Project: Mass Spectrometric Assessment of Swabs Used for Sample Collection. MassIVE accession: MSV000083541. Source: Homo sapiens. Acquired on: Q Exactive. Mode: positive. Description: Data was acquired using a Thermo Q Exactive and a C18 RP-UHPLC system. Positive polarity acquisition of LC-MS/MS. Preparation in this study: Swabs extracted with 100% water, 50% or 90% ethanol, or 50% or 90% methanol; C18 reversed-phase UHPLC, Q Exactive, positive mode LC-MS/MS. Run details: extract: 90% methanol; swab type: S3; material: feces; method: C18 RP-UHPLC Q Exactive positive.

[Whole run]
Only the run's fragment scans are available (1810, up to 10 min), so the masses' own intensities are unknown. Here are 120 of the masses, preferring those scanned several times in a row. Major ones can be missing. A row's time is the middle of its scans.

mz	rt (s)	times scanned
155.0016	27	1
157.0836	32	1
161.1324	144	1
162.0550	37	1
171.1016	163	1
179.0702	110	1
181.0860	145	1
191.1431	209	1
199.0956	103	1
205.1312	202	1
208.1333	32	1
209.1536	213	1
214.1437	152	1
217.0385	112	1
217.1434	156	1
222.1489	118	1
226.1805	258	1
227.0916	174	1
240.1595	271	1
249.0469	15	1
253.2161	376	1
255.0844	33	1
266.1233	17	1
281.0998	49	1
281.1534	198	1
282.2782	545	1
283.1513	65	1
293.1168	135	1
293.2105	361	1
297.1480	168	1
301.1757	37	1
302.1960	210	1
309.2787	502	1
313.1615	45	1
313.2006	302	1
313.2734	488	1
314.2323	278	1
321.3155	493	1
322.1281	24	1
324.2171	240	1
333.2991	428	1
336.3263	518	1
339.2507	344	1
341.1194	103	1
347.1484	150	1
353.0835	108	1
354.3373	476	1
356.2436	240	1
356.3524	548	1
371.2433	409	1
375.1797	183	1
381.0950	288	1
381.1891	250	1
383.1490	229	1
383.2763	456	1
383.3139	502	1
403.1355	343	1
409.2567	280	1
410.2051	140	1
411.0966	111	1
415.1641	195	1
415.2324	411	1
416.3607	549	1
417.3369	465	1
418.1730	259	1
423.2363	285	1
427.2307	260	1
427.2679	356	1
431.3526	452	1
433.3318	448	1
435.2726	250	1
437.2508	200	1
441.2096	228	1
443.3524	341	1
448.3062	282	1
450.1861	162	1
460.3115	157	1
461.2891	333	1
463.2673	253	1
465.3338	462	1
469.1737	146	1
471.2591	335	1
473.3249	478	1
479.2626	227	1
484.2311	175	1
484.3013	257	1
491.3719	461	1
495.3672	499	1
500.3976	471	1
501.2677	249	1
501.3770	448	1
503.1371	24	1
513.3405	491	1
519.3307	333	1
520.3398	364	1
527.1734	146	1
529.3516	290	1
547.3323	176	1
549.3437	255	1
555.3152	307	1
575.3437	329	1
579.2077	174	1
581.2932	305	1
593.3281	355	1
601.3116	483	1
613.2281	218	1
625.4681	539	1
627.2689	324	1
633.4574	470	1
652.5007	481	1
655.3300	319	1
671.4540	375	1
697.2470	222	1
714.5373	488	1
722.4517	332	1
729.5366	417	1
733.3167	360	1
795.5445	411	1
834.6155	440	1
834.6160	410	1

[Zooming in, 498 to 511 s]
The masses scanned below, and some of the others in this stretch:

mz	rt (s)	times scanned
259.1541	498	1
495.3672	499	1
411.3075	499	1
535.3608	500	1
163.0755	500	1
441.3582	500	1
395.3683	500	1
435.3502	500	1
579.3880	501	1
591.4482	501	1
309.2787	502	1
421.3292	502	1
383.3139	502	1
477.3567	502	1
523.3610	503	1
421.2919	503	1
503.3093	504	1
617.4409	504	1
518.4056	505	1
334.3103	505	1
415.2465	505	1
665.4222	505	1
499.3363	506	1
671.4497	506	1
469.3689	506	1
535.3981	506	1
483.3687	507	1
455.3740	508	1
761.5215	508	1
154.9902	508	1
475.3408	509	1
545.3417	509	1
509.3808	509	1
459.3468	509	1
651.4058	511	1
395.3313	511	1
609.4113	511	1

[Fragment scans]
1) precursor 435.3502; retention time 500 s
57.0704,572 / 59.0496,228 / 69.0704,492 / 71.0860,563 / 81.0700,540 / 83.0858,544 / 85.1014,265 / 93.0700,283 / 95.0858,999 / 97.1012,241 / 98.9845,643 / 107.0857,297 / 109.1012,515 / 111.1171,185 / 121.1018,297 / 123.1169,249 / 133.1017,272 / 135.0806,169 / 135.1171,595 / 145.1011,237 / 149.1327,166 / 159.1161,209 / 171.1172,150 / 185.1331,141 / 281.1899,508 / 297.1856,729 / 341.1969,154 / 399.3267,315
Small ions: 171.1172 C13H15+, 149.1327 C11H17+, 145.1011 C11H13+, 135.1171 C10H15+, 135.0806 C9H11O+, 123.1169 C9H15+, 111.1171 C8H15+, 109.1012 C8H13+, 107.0857 C8H11+, 97.1012 C7H13+, 95.0858 C7H11+, 93.0700 C7H9+, 85.1014 C6H13+, 83.0858 C6H11+, 81.0700 C6H9+, 71.0860 C5H11+, 69.0704 C5H9+, 59.0496 C3H7O+, 57.0704 C4H9+.

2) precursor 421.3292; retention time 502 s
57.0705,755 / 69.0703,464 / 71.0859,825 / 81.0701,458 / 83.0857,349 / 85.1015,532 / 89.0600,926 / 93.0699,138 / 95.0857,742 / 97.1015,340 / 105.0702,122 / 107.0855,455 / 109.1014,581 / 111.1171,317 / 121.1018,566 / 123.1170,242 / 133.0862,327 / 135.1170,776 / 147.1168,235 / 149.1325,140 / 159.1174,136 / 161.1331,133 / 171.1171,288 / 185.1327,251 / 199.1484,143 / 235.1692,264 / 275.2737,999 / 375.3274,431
Tentative composition C26H45O4+. A better scan would help confirm this. Estimated probability 0.76.
Fragment ions:
  375.3274 C25H43O2+ (loss of CH2O2)
  275.2737 C20H35+
  235.1692 C15H23O2+
  199.1484 C15H19+
  185.1327 C14H17+
  171.1171 C13H15+
  161.1331 C12H17+
  159.1174 C12H15+
  149.1325 C11H17+
  147.1168 C11H15+
  135.1170 C10H15+
  123.1170 C9H15+
  111.1171 C8H15+
  109.1014 C8H13+
  107.0855 C8H11+
  105.0702 C8H9+
  97.1015 C7H13+
  95.0857 C7H11+
  93.0699 C7H9+
  85.1015 C6H13+
  83.0857 C6H11+
  81.0701 C6H9+
  71.0859 C5H11+
  69.0703 C5H9+
  57.0705 C4H9+

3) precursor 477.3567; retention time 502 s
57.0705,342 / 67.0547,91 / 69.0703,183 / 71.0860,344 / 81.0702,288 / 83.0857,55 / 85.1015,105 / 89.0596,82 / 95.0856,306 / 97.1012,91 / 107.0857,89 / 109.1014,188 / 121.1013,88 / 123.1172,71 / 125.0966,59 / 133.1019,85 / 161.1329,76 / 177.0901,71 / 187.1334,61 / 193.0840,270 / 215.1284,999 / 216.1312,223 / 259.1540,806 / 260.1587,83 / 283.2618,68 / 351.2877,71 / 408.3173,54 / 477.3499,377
Tentative composition C29H49O5+. Estimated probability 0.57.
Fragment ions:
  259.1540 C13H23O5+
  215.1284 C11H19O4+
  187.1334 C10H19O3+
  161.1329 C12H17+
  123.1172 C9H15+
  109.1014 C8H13+
  107.0857 C8H11+
  97.1012 C7H13+
  95.0856 C7H11+
  85.1015 C6H13+
  83.0857 C6H11+
  81.0702 C6H9+
  71.0860 C5H11+
  69.0703 C5H9+
  67.0547 C5H7+
  57.0705 C4H9+

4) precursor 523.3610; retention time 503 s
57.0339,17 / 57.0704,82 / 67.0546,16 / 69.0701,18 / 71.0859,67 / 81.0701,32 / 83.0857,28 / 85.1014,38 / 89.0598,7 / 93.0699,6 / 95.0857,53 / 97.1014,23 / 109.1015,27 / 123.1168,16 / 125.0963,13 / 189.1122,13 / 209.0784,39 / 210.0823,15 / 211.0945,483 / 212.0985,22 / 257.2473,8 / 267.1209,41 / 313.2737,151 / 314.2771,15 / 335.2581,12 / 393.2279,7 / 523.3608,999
Tentative composition C28H52NaO7+.
Fragment ions:
  523.3608 precursor
  313.2737 C19H37O3+
  267.1209 C12H20NaO5+
  211.0945 C9H16NaO4+
  209.0784 C9H14NaO4+
  109.1015 C8H13+
  97.1014 C7H13+
  95.0857 C7H11+
  85.1014 C6H13+
  83.0857 C6H11+
  81.0701 C6H9+
  71.0859 C5H11+
  57.0704 C4H9+

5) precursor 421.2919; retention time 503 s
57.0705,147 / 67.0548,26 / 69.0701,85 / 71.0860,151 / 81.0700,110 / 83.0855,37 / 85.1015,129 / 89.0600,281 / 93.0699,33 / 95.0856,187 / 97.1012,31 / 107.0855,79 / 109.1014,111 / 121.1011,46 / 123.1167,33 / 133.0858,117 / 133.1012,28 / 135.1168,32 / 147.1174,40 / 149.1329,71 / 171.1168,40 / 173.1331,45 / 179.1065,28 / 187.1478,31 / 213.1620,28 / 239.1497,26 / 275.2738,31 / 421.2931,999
A weak lead: MG 20:2;O, C23H42O5, [M+Na]+. Estimated probability 0.55.
Fragment ions:
  421.2931 precursor
  275.2738 C20H35+
  187.1478 C14H19+
  179.1065 C11H15O2+
  173.1331 C13H17+
  171.1168 C13H15+
  149.1329 C11H17+
  147.1174 C11H15+
  135.1168 C10H15+
  123.1167 C9H15+
  109.1014 C8H13+
  107.0855 C8H11+
  97.1012 C7H13+
  95.0856 C7H11+
  93.0699 C7H9+
  85.1015 C6H13+
  83.0855 C6H11+
  81.0700 C6H9+
  71.0860 C5H11+
  69.0701 C5H9+
  67.0548 C5H7+
  57.0705 C4H9+

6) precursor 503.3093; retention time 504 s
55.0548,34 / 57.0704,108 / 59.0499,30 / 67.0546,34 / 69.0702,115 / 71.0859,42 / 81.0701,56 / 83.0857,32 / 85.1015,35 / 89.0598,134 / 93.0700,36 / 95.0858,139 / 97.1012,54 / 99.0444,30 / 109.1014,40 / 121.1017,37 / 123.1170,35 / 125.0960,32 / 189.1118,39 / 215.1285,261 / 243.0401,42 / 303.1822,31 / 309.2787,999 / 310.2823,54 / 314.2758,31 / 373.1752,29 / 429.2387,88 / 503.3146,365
Ranked ion formulas (unconfirmed): C21H48N2O9P+, score 0.12. Small ions: 97.1012 C7H13+, 95.0858 C7H11+, 89.0598 C4H9O2+, 81.0701 C6H9+, 69.0702 C5H9+, 57.0704 C4H9+.

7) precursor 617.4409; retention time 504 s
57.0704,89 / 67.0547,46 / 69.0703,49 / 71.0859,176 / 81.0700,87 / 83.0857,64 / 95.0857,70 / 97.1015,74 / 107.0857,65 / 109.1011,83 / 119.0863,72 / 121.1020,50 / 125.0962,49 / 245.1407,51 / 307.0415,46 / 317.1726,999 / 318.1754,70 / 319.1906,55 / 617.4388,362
Small ions: 119.0863 C9H11+, 109.1011 C8H13+, 107.0857 C8H11+, 97.1015 C7H13+, 95.0857 C7H11+, 83.0857 C6H11+, 81.0700 C6H9+, 71.0859 C5H11+, 57.0704 C4H9+.

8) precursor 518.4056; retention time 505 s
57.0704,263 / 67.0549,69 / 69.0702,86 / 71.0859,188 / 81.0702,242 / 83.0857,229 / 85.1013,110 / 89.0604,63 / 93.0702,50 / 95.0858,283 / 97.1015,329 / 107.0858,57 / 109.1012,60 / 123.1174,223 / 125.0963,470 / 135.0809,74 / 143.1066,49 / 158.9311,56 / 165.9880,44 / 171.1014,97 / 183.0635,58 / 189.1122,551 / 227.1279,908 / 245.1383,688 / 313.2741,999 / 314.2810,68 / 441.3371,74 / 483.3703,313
Tentative composition C28H56NO7+.
Fragment ions:
  483.3703 C28H51O6+ (loss of H2O + NH3)
  313.2741 C19H37O3+
  245.1383 C12H21O5+
  227.1279 C12H19O4+
  189.1122 C9H17O4+
  171.1014 C9H15O3+
  143.1066 C8H15O2+
  135.0809 C9H11O+
  123.1174 C9H15+
  109.1012 C8H13+
  107.0858 C8H11+
  97.1015 C7H13+
  95.0858 C7H11+
  93.0702 C7H9+
  85.1013 C6H13+
  83.0857 C6H11+
  81.0702 C6H9+
  71.0859 C5H11+
  69.0702 C5H9+
  67.0549 C5H7+
  57.0704 C4H9+

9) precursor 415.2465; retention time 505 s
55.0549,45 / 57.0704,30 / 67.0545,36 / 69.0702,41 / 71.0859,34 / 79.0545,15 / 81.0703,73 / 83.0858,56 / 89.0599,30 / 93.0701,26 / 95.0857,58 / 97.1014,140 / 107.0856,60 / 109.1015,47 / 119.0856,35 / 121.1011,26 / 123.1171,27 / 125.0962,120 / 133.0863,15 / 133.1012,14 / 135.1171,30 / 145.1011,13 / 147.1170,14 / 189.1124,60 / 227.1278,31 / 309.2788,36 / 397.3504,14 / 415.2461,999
Ranked ion formulas (unconfirmed): C25H35O5+, score 0.38. Small ions: 147.1170 C11H15+, 145.1011 C11H13+, 135.1171 C10H15+, 123.1171 C9H15+, 119.0856 C9H11+, 109.1015 C8H13+, 107.0856 C8H11+, 97.1014 C7H13+, 95.0857 C7H11+, 93.0701 C7H9+, 89.0599 C4H9O2+, 83.0858 C6H11+, 81.0703 C6H9+, 79.0545 C6H7+, 71.0859 C5H11+, 69.0702 C5H9+, 67.0545 C5H7+, 57.0704 C4H9+, 55.0549 C4H7+. Often a marker: 89.0599 (polyethylene glycol unit); isomers are possible.

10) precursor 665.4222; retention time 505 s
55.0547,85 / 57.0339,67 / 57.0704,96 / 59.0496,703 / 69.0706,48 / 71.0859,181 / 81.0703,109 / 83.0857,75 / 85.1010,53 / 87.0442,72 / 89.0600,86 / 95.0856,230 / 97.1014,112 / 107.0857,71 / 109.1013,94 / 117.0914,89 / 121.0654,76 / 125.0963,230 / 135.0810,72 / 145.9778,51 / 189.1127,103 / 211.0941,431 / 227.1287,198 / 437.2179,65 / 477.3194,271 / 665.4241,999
Tentative composition C35H62NaO10+.
Fragment ions:
  665.4241 precursor
  477.3194 C26H46NaO6+
  227.1287 C12H19O4+
  211.0941 C9H16NaO4+
  189.1127 C9H17O4+
  135.0810 C9H11O+
  121.0654 C8H9O+
  117.0914 C6H13O2+
  109.1013 C8H13+
  107.0857 C8H11+
  97.1014 C7H13+
  95.0856 C7H11+
  87.0442 C4H7O2+
  85.1010 C6H13+
  83.0857 C6H11+
  81.0703 C6H9+
  71.0859 C5H11+
  69.0706 C5H9+
  59.0496 C3H7O+
  57.0704 C4H9+
  57.0339 C3H5O+
  55.0547 C4H7+

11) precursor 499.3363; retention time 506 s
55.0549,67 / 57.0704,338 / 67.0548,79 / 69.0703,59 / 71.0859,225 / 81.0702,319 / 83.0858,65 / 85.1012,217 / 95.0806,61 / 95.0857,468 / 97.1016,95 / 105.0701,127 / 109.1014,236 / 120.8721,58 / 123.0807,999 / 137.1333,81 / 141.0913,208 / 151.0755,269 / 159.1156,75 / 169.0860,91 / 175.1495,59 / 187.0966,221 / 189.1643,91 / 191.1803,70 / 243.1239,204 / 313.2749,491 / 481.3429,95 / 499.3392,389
Ranked ion formulas (unconfirmed): C26H47N2O7+, score 0.08. Small ions: 141.0913 C8H13O2+, 137.1333 C10H17+, 123.0807 C8H11O+, 109.1014 C8H13+, 105.0701 C8H9+, 97.1016 C7H13+, 95.0857 C7H11+, 85.1012 C6H13+, 83.0858 C6H11+, 81.0702 C6H9+, 71.0859 C5H11+, 69.0703 C5H9+, 67.0548 C5H7+, 57.0704 C4H9+, 55.0549 C4H7+.

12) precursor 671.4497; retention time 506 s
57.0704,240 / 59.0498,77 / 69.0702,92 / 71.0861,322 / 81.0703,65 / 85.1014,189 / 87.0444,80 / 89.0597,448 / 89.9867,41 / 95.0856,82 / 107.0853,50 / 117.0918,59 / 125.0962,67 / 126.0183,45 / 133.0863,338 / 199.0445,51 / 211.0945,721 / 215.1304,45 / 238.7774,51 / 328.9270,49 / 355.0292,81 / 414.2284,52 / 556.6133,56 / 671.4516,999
Ranked ion formulas (unconfirmed): C38H64NaO8+, score 0.40. Small ions: 126.0183 C5H4NO3+, 107.0853 C8H11+, 95.0856 C7H11+, 89.0597 C4H9O2+, 87.0444 C4H7O2+, 85.1014 C6H13+, 81.0703 C6H9+, 71.0861 C5H11+, 69.0702 C5H9+, 59.0498 C3H7O+, 57.0704 C4H9+. Often a marker: 89.0597 (polyethylene glycol unit); isomers are possible.

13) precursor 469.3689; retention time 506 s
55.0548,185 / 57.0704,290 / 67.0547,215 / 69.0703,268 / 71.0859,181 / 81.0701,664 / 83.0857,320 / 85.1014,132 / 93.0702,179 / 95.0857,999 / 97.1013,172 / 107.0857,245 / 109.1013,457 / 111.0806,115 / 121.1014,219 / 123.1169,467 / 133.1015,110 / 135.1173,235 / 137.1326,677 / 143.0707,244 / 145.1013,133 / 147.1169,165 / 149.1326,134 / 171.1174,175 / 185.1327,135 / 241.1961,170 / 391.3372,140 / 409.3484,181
Tentative composition C31H49O3+. A better scan would help confirm this. Estimated probability 0.81.
Fragment ions:
  409.3484 C29H45O+ (loss of C2H4O2)
  391.3372 C29H43+ (loss of C2H6O3)
  241.1961 C18H25+
  185.1327 C14H17+
  171.1174 C13H15+
  149.1326 C11H17+
  147.1169 C11H15+
  145.1013 C11H13+
  143.0707 C7H11O3+
  137.1326 C10H17+
  135.1173 C10H15+
  123.1169 C9H15+
  111.0806 C7H11O+
  109.1013 C8H13+
  107.0857 C8H11+
  97.1013 C7H13+
  95.0857 C7H11+
  93.0702 C7H9+
  85.1014 C6H13+
  83.0857 C6H11+
  81.0701 C6H9+
  71.0859 C5H11+
  69.0703 C5H9+
  67.0547 C5H7+
  57.0704 C4H9+
  55.0548 C4H7+

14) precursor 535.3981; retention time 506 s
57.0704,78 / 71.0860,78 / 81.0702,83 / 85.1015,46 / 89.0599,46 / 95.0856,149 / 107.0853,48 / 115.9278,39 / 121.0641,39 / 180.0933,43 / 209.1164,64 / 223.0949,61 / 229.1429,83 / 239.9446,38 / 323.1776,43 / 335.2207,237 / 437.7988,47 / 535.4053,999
Small ions: 107.0853 C8H11+, 95.0856 C7H11+, 89.0599 C4H9O2+, 85.1015 C6H13+, 81.0702 C6H9+, 71.0860 C5H11+, 57.0704 C4H9+. Often a marker: 89.0599 (polyethylene glycol unit); isomers are possible.

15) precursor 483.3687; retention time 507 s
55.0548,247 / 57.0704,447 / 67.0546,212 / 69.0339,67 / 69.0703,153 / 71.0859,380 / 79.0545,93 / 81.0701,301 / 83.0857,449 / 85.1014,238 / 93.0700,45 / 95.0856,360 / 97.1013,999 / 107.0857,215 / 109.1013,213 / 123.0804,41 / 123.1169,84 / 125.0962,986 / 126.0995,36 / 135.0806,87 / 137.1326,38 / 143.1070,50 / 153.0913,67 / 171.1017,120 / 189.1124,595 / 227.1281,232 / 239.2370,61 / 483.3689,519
Tentative composition C28H51O6+. Another ion of the same compound would help confirm this. Estimated probability 0.58.
Fragment ions:
  483.3689 precursor
  239.2370 C16H31O+
  227.1281 C12H19O4+
  189.1124 C9H17O4+
  171.1017 C9H15O3+
  153.0913 C9H13O2+
  143.1070 C8H15O2+
  135.0806 C9H11O+
  123.1169 C9H15+
  123.0804 C8H11O+
  109.1013 C8H13+
  107.0857 C8H11+
  97.1013 C7H13+
  95.0856 C7H11+
  93.0700 C7H9+
  85.1014 C6H13+
  83.0857 C6H11+
  81.0701 C6H9+
  79.0545 C6H7+
  71.0859 C5H11+
  69.0703 C5H9+
  69.0339 C4H5O+
  67.0546 C5H7+
  57.0704 C4H9+
  55.0548 C4H7+

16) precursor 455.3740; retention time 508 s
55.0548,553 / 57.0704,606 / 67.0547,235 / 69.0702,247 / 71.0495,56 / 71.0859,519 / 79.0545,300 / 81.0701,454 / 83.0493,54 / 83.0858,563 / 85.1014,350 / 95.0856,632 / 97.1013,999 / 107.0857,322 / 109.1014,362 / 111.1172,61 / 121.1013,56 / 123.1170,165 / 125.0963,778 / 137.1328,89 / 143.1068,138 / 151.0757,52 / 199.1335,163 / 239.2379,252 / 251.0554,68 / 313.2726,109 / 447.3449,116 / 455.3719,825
Tentative composition C27H51O5+. Estimated probability 0.88. Class: Glycerolipids.
Fragment ions:
  455.3719 precursor
  239.2379 C16H31O+
  199.1335 C11H19O3+
  151.0757 C9H11O2+
  143.1068 C8H15O2+
  137.1328 C10H17+
  123.1170 C9H15+
  111.1172 C8H15+
  109.1014 C8H13+
  107.0857 C8H11+
  97.1013 C7H13+
  95.0856 C7H11+
  85.1014 C6H13+
  83.0858 C6H11+
  83.0493 C5H7O+
  81.0701 C6H9+
  79.0545 C6H7+
  71.0859 C5H11+
  71.0495 C4H7O+
  69.0702 C5H9+
  67.0547 C5H7+
  57.0704 C4H9+
  55.0548 C4H7+

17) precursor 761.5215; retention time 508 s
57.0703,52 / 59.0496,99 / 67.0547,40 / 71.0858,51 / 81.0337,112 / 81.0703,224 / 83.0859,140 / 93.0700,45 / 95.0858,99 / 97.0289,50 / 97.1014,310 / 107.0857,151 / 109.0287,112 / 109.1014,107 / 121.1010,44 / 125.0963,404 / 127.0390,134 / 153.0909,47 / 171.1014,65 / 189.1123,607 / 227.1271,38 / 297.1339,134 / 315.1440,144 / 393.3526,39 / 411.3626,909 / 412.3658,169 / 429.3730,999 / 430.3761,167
Small ions: 127.0390 C6H7O3+, 109.1014 C8H13+, 109.0287 C6H5O2+, 107.0857 C8H11+, 97.1014 C7H13+, 97.0289 C5H5O2+, 95.0858 C7H11+, 83.0859 C6H11+, 81.0703 C6H9+, 81.0337 C5H5O+, 71.0858 C5H11+, 59.0496 C3H7O+, 57.0703 C4H9+.

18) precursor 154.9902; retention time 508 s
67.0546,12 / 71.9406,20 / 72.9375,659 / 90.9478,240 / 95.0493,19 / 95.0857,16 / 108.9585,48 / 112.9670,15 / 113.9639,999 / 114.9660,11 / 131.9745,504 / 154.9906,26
Likely inorganic or metal-containing ion. Estimated probability 0.80.

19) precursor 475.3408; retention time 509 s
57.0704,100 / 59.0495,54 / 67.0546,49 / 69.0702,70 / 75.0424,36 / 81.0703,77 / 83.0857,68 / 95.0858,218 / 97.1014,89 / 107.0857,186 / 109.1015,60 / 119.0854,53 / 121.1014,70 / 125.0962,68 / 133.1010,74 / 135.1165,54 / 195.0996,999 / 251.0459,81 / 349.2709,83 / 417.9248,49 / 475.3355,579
Small ions: 135.1165 C10H15+, 119.0854 C9H11+, 109.1015 C8H13+, 107.0857 C8H11+, 97.1014 C7H13+, 95.0858 C7H11+, 83.0857 C6H11+, 81.0703 C6H9+, 69.0702 C5H9+, 59.0495 C3H7O+, 57.0704 C4H9+.

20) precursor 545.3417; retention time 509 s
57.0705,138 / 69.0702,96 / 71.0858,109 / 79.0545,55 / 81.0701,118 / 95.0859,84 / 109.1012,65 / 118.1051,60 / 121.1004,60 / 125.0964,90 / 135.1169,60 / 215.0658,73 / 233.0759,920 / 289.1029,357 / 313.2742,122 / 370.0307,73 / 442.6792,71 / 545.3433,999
Small ions: 135.1169 C10H15+, 109.1012 C8H13+, 95.0859 C7H11+, 81.0701 C6H9+, 79.0545 C6H7+, 71.0858 C5H11+, 69.0702 C5H9+, 57.0705 C4H9+.

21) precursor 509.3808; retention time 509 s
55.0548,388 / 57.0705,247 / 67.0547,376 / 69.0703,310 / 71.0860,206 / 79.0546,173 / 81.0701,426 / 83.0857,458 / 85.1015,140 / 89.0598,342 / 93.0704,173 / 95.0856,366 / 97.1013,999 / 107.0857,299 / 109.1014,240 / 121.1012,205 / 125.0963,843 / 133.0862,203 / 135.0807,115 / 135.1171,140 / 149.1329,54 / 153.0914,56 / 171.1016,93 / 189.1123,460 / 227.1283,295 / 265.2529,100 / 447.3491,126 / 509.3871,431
Tentative composition C30H53O6+. Estimated probability 0.59.
Fragment ions:
  509.3871 precursor
  447.3491 C28H47O4+ (loss of C2H6O2)
  265.2529 C18H33O+
  227.1283 C12H19O4+
  189.1123 C9H17O4+
  171.1016 C9H15O3+
  153.0914 C9H13O2+
  149.1329 C11H17+
  135.1171 C10H15+
  135.0807 C9H11O+
  109.1014 C8H13+
  107.0857 C8H11+
  97.1013 C7H13+
  95.0856 C7H11+
  93.0704 C7H9+
  85.1015 C6H13+
  83.0857 C6H11+
  81.0701 C6H9+
  79.0546 C6H7+
  71.0860 C5H11+
  69.0703 C5H9+
  67.0547 C5H7+
  57.0705 C4H9+
  55.0548 C4H7+

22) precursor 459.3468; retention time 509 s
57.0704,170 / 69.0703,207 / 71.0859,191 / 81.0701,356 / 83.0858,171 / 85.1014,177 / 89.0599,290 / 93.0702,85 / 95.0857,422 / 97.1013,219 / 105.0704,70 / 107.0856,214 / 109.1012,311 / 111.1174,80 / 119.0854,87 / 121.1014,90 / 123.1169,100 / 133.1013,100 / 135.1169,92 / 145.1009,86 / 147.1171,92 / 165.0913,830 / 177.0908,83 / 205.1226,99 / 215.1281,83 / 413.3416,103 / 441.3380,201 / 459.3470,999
The ion is C29H47O4+. A better scan would help confirm this. Estimated probability 0.98.
Fragment ions:
  459.3470 precursor
  441.3380 C29H45O3+ (loss of H2O)
  413.3416 C28H45O2+ (loss of CH2O2)
  215.1281 C11H19O4+
  205.1226 C13H17O2+
  177.0908 C11H13O2+
  165.0913 C10H13O2+
  147.1171 C11H15+
  145.1009 C11H13+
  135.1169 C10H15+
  123.1169 C9H15+
  119.0854 C9H11+
  111.1174 C8H15+
  109.1012 C8H13+
  107.0856 C8H11+
  105.0704 C8H9+
  97.1013 C7H13+
  95.0857 C7H11+
  93.0702 C7H9+
  85.1014 C6H13+
  83.0858 C6H11+
  81.0701 C6H9+
  71.0859 C5H11+
  69.0703 C5H9+
  57.0704 C4H9+

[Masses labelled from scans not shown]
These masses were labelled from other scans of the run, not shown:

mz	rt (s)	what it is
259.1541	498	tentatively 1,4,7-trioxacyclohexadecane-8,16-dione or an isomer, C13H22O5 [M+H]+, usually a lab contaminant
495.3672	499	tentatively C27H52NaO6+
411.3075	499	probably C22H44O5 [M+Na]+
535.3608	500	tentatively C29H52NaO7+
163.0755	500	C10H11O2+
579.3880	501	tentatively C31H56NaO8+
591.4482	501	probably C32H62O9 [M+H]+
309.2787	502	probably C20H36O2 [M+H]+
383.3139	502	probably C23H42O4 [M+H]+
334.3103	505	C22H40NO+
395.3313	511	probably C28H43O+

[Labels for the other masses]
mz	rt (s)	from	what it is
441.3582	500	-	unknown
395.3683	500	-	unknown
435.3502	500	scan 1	unknown
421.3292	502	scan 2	tentatively C26H45O4+
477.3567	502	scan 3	tentatively C29H49O5+
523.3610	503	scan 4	tentatively C28H52NaO7+
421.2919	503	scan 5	tentatively MG 20:2;O, C23H42O5 [M+Na]+
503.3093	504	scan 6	unknown
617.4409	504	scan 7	unknown
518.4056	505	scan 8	tentatively C28H56NO7+
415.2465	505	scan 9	unknown
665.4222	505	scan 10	tentatively C35H62NaO10+
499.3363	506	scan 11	unknown
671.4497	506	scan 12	unknown
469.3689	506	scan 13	tentatively C31H49O3+
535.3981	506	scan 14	unknown
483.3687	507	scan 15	tentatively C28H51O6+
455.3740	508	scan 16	tentatively C27H51O5+
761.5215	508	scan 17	unknown
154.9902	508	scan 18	probably an inorganic or metal-containing ion
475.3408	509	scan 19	unknown
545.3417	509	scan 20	unknown
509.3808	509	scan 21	tentatively C30H53O6+
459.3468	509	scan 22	probably C29H47O4+
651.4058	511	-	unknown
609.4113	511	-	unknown